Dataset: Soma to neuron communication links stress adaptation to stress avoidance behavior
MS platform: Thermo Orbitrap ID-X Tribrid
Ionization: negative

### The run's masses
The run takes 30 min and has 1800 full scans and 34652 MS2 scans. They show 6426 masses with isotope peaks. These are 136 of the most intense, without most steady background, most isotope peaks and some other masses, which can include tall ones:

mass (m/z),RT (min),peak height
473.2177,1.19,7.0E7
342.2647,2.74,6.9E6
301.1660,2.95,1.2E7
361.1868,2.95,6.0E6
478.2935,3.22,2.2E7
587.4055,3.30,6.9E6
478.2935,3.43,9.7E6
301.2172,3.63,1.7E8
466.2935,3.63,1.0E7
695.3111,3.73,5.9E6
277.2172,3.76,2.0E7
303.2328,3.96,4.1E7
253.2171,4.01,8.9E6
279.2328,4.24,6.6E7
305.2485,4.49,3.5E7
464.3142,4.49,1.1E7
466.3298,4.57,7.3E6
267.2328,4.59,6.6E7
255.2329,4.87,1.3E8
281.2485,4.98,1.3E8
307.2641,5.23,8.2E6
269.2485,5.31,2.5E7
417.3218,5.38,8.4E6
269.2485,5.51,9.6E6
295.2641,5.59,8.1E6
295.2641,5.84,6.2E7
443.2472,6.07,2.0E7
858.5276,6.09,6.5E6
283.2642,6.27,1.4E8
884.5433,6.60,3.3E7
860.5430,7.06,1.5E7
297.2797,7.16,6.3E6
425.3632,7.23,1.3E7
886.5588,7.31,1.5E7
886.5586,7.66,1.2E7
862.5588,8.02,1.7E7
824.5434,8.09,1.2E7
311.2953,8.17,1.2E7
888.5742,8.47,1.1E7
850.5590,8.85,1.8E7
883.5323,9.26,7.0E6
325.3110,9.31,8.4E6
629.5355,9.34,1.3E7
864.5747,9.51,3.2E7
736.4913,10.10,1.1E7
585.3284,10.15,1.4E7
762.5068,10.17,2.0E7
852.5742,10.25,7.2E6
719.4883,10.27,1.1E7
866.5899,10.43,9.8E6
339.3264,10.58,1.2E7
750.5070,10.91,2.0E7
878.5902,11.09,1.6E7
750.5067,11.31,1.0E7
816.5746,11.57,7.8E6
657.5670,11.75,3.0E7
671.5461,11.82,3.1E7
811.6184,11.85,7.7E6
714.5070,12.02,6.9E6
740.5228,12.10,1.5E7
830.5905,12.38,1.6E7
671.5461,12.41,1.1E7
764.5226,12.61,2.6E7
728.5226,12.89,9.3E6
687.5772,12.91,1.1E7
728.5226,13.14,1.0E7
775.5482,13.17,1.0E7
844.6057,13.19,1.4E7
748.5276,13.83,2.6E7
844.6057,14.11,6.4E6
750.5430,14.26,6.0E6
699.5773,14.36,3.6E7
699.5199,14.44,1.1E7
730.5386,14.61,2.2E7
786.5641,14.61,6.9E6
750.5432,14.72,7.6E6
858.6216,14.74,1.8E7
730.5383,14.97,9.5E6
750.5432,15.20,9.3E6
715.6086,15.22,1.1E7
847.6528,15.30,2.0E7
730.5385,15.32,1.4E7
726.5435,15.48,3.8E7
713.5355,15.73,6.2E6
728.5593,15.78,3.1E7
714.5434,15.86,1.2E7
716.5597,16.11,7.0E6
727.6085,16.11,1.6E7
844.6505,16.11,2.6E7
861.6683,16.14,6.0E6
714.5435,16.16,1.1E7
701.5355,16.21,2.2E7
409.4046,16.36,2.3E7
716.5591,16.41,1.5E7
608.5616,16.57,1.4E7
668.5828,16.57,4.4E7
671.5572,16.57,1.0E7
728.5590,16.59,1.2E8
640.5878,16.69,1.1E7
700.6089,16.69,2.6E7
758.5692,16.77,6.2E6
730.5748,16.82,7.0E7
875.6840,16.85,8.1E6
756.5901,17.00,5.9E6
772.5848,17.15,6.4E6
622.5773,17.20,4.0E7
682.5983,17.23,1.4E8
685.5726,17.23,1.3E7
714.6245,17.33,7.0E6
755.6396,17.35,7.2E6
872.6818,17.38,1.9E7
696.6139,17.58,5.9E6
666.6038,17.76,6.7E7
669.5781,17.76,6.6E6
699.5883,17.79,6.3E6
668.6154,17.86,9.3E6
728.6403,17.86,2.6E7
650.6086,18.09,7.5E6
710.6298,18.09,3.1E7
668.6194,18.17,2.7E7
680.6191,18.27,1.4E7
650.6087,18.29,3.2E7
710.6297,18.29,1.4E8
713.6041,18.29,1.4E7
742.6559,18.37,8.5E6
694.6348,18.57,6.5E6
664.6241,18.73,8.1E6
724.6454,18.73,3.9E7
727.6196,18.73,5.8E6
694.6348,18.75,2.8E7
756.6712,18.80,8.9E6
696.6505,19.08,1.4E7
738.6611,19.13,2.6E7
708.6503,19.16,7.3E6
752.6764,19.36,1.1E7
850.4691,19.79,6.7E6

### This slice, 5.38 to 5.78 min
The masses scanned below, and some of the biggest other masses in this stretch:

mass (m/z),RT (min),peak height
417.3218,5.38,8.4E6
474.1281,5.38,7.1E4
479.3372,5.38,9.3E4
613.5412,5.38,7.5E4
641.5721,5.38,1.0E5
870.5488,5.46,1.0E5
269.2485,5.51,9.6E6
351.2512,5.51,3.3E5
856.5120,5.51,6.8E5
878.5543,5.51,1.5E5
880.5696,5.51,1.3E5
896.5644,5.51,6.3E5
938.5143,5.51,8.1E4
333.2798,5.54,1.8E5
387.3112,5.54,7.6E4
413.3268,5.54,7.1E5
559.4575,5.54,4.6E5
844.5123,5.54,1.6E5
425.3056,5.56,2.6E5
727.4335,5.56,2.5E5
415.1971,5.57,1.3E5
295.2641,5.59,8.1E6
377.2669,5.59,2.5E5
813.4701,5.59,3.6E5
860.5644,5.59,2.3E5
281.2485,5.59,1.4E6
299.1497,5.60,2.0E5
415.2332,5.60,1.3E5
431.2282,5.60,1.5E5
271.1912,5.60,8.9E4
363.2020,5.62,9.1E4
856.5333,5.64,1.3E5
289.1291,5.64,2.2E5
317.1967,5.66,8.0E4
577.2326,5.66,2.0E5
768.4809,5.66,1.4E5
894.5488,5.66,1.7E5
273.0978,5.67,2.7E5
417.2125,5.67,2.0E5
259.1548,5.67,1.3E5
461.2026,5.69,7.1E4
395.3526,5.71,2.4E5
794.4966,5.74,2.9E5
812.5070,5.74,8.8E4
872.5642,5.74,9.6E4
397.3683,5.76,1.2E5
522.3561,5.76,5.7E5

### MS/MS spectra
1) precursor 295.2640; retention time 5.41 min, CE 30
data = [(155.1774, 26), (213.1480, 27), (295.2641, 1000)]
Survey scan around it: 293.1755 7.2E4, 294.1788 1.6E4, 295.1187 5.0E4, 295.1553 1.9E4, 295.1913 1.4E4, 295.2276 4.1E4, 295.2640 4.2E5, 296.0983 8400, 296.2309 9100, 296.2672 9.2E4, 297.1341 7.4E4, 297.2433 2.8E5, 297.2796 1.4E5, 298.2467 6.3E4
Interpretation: Tentative composition C19H35O2-. This scan alone may not settle the call.

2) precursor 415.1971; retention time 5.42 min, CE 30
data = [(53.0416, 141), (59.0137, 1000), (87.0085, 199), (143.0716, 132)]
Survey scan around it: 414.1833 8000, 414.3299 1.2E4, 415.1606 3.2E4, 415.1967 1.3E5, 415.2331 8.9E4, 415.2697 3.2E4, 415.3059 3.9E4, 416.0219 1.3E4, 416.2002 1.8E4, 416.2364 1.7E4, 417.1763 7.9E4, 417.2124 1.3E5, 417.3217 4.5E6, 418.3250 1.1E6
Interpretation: Tentative composition C20H31O9-. Confidence 0.71. The spectrum may be mixed.
Annotated peaks:
- m/z 59.0137 C2H3O2-
- m/z 87.0085 C3H3O3-
- m/z 143.0716 C7H11O3-

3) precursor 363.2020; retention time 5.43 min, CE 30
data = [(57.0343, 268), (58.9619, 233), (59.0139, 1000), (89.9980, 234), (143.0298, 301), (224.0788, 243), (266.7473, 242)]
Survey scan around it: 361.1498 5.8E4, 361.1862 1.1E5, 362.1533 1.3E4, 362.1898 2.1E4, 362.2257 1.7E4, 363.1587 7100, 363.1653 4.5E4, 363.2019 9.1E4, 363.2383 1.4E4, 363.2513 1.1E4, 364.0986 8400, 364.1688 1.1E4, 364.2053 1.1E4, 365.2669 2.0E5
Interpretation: Ion formula C17H31O8-; adduct and structure open. This scan alone may not settle the call. Confidence 0.92.
Annotated peaks:
- m/z 57.0343 C3H5O-
- m/z 59.0139 C2H3O2-

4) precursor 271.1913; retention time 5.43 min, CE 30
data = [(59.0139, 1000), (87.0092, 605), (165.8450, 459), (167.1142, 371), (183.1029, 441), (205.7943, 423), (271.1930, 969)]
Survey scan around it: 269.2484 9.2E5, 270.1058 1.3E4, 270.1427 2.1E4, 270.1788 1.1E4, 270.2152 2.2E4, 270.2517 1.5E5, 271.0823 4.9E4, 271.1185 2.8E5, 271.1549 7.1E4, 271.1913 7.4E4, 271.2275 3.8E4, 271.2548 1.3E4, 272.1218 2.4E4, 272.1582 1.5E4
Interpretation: Tentative composition C15H27O4-. Confidence 0.65. The spectrum may be mixed.
Annotated peaks:
- m/z 59.0139 C2H3O2-
- m/z 87.0092 C3H3O3- loss of C12H24O
- m/z 183.1029 C10H15O3- loss of C5H12O
- m/z 271.1930 C15H27O4- precursor

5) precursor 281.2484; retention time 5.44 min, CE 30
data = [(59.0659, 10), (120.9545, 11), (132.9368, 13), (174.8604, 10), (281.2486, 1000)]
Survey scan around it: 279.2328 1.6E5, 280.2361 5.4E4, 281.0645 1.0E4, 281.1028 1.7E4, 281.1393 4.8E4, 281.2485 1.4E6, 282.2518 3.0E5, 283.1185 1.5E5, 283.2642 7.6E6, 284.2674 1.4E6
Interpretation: Tentative composition C18H33O2-. This scan alone may not settle the call.

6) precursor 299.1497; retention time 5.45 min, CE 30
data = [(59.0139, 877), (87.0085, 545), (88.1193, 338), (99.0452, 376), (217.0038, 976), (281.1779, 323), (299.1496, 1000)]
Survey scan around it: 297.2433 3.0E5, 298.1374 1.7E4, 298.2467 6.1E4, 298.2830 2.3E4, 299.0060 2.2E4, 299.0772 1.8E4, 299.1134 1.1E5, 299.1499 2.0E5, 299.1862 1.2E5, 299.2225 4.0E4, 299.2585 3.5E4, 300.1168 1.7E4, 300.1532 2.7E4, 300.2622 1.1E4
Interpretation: Ion formula C15H23O6-; adduct and structure open. This ion alone may not settle the call. Confidence 0.90. The spectrum may be mixed.
Annotated peaks:
- m/z 59.0139 C2H3O2-
- m/z 87.0085 C3H3O3-
- m/z 99.0452 C5H7O2-
- m/z 299.1496 C15H23O6- precursor

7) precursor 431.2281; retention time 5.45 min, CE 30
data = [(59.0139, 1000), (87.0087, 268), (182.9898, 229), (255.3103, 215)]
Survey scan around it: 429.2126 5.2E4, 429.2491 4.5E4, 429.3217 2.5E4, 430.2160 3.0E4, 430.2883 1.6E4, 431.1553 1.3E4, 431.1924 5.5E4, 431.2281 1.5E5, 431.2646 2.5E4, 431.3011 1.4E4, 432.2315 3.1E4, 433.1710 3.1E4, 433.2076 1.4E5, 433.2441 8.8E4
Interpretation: Ion formula C21H35O9-; adduct and structure open. This scan alone may not settle the call. Confidence 0.94.
Annotated peaks:
- m/z 59.0139 C2H3O2-
- m/z 87.0087 C3H3O3-

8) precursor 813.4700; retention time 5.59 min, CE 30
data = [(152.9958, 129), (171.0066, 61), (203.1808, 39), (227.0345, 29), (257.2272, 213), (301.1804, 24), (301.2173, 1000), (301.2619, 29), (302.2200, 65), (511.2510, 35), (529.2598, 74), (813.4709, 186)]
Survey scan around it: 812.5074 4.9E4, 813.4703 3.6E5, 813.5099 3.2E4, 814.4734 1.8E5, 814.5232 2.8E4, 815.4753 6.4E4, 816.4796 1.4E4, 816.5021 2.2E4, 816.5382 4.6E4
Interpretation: PG 20:5_20:5, C46H71O10P, [M-H]-; phosphatidylglycerol (or its isomer BMP) by its class-specific fragments.
Annotated peaks:
- m/z 152.9958 C3H6O5P-
- m/z 171.0066 C3H8O6P-
- m/z 257.2272 C19H29-
- m/z 301.2173 C20H29O2-
- m/z 813.4709 C46H70O10P- precursor

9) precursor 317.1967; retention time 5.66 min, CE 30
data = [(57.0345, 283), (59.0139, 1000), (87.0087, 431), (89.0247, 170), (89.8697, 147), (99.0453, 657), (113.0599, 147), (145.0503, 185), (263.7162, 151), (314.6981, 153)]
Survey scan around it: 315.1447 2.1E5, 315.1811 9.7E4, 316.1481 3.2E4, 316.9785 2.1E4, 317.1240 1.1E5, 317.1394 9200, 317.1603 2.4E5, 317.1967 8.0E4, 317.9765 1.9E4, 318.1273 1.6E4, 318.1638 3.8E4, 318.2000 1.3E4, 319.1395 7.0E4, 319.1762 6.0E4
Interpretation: Ion formula C16H29O6-; adduct and structure open. Confidence 0.98.
Annotated peaks:
- m/z 57.0345 C3H5O-
- m/z 59.0139 C2H3O2-
- m/z 87.0087 C3H3O3-
- m/z 89.0247 C3H5O3-
- m/z 99.0453 C5H7O2-
- m/z 113.0599 C6H9O2-
- m/z 145.0503 C6H9O4- loss of C10H20O2

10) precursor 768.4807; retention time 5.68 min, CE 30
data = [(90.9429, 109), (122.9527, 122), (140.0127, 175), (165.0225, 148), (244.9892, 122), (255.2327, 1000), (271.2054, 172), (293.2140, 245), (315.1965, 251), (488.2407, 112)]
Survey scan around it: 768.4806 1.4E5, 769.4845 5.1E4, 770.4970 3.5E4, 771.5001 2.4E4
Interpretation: Likely formula C41H72NO10P ([M-H]-, ion C41H71NO10P-). Confidence 0.96. Likely class: Glycerophospholipids.
Annotated peaks:
- m/z 140.0127 C2H7NO4P-
- m/z 255.2327 C16H31O2-
- m/z 293.2140 C21H27N-•
- m/z 315.1965 C20H27O3-
- m/z 488.2407 C23H39NO8P-
Ranked candidates for C41H72NO10P [M-H]-:
- CCCCCCCCCCCCCCCC(=O)OCC(COP(=O)(O)OCCN)OC(=O)CCCC=CCC1C=CC(=O)C1C=CC(O)CCCCC, p=19%
- none of these, p=81%

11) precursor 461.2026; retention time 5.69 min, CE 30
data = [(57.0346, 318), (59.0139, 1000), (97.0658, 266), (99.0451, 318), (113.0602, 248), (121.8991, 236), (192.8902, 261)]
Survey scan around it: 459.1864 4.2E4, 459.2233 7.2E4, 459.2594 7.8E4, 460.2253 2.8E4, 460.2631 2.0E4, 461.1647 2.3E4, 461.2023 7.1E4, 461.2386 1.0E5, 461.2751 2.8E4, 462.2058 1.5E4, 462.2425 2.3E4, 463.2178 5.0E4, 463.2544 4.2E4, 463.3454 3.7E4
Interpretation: Ion formula C21H33O11-; adduct and structure open. Confidence 0.99.
Annotated peaks:
- m/z 57.0346 C3H5O-
- m/z 59.0139 C2H3O2-
- m/z 97.0658 C6H9O-
- m/z 99.0451 C5H7O2-
- m/z 113.0602 C6H9O2-

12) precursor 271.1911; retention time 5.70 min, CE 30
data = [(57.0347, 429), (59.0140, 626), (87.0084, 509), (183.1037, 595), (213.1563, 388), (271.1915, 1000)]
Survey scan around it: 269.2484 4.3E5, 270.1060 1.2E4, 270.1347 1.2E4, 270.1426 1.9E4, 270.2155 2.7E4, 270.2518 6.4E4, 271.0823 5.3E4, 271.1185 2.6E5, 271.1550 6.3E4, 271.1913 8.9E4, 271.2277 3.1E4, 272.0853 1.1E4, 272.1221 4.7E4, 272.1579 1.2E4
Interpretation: Ion formula C15H27O4-; adduct and structure open. Confidence 0.97.
Annotated peaks:
- m/z 57.0347 C3H5O-
- m/z 59.0140 C2H3O2-
- m/z 87.0084 C3H3O3- loss of C12H24O
- m/z 271.1915 C15H27O4- precursor

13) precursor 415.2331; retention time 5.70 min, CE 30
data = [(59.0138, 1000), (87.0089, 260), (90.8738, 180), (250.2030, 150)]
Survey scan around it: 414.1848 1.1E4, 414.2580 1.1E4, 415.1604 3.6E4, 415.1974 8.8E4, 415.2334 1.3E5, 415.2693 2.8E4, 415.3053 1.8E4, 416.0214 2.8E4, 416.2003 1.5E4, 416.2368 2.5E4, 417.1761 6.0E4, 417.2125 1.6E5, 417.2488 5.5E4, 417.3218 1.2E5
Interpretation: Ion formula C21H35O8-; adduct and structure open. Confidence 0.93.
Annotated peaks:
- m/z 59.0138 C2H3O2-
- m/z 87.0089 C3H3O3-

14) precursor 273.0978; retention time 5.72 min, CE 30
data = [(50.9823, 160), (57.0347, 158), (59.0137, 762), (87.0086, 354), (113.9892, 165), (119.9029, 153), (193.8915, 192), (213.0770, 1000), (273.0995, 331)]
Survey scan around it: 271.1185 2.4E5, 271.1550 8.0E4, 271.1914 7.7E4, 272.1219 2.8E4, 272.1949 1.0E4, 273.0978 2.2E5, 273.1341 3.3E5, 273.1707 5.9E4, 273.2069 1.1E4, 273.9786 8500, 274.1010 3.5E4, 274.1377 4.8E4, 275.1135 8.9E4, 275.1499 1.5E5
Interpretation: Ion formula C12H17O7-; adduct and structure open. Confidence 0.99.
Annotated peaks:
- m/z 57.0347 C3H5O-
- m/z 59.0137 C2H3O2-
- m/z 87.0086 C3H3O3- loss of C9H14O4
- m/z 213.0770 C10H13O5- loss of C2H4O2
- m/z 273.0995 C12H17O7- precursor

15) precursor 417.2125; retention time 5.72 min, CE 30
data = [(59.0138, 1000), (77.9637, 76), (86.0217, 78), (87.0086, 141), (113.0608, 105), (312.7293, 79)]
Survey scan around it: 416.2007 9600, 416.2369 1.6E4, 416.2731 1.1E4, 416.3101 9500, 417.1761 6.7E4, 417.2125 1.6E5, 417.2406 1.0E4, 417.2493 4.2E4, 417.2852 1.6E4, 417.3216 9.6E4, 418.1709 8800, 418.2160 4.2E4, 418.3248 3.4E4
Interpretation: Ion formula C20H33O9-; adduct and structure open. Confidence 0.97.
Annotated peaks:
- m/z 59.0138 C2H3O2-
- m/z 87.0086 C3H3O3-
- m/z 113.0608 C6H9O2-

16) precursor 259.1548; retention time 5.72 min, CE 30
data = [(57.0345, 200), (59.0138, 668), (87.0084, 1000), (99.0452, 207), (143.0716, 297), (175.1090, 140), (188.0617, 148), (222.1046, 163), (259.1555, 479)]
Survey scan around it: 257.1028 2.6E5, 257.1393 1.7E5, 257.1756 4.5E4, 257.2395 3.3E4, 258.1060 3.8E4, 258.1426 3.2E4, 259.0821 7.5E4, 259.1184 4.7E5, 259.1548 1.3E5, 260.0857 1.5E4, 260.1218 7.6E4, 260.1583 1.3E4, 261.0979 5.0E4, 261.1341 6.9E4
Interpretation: Ion formula C13H23O5-; adduct and structure open. Confidence 1.00.
Annotated peaks:
- m/z 57.0345 C3H5O-
- m/z 59.0138 C2H3O2-
- m/z 87.0084 C3H3O3- loss of C10H20O2
- m/z 99.0452 C5H7O2- loss of C8H16O3
- m/z 143.0716 C7H11O3- loss of C6H12O2
- m/z 259.1555 C13H23O5- precursor

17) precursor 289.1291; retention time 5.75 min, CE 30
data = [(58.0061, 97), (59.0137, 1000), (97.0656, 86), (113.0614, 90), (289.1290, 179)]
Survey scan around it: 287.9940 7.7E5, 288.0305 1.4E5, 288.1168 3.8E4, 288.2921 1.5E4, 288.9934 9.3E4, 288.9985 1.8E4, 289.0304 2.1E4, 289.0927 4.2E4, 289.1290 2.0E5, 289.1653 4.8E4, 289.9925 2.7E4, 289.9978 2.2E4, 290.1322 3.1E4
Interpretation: Ion formula C13H21O7-; adduct and structure open. Confidence 0.99.
Annotated peaks:
- m/z 59.0137 C2H3O2-
- m/z 97.0656 C6H9O- loss of C7H12O6
- m/z 113.0614 C6H9O2- loss of C7H12O5
- m/z 289.1290 C13H21O7- precursor

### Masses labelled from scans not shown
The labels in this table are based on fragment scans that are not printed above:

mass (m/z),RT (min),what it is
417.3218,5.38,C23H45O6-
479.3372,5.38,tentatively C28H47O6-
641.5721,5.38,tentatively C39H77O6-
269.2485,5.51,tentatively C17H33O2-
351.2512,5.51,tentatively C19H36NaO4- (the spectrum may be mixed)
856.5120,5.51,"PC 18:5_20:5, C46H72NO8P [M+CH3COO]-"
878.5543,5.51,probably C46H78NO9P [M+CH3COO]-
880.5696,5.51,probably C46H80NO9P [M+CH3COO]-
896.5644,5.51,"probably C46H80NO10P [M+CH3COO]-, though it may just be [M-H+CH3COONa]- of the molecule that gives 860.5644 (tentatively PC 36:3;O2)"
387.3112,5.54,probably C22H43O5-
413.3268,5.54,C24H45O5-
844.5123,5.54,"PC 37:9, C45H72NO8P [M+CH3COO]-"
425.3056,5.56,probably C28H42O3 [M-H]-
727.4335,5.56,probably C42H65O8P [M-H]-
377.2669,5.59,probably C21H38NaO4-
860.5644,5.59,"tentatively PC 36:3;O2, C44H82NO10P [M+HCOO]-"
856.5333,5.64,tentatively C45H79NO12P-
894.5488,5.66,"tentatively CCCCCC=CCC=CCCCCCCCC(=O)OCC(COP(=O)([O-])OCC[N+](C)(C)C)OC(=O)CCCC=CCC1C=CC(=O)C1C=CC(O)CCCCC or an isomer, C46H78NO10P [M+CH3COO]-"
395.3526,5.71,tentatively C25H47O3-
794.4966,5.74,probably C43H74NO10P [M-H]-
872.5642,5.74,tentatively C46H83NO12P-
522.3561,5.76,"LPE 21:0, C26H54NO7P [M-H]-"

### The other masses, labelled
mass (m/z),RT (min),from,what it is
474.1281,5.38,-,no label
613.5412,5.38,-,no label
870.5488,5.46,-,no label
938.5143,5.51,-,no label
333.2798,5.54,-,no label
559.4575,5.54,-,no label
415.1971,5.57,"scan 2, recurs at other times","tentatively C20H31O9- (the spectrum may be mixed) (perhaps background, or a peak's tail)"
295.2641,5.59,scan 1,tentatively C19H35O2-
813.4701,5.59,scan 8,"PG 20:5_20:5 or its isomer BMP, C46H71O10P [M-H]-"
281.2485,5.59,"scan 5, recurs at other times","tentatively C18H33O2- (perhaps background, or a peak's tail)"
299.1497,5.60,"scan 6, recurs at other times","probably C15H23O6- (the spectrum may be mixed) (perhaps background, or a peak's tail)"
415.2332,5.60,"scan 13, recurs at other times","C21H35O8- (perhaps background, or a peak's tail)"
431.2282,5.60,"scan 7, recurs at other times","probably C21H35O9- (perhaps background, or a peak's tail)"
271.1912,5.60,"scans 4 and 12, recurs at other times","tentatively C15H27O4- (the spectrum may be mixed) (perhaps background, or a peak's tail)"
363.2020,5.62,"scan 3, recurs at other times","probably C17H31O8- (perhaps background, or a peak's tail)"
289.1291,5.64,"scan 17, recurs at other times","C13H21O7- (perhaps background, or a peak's tail)"
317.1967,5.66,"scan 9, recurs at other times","C16H29O6- (perhaps background, or a peak's tail)"
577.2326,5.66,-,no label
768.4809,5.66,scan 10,probably C41H72NO10P [M-H]-
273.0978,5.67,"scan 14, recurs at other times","C12H17O7- (perhaps background, or a peak's tail)"
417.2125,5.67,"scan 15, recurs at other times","C20H33O9- (perhaps background, or a peak's tail)"
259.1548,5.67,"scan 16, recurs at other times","C13H23O5- (perhaps background, or a peak's tail)"
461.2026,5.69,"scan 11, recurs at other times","C21H33O11- (perhaps background, or a peak's tail)"
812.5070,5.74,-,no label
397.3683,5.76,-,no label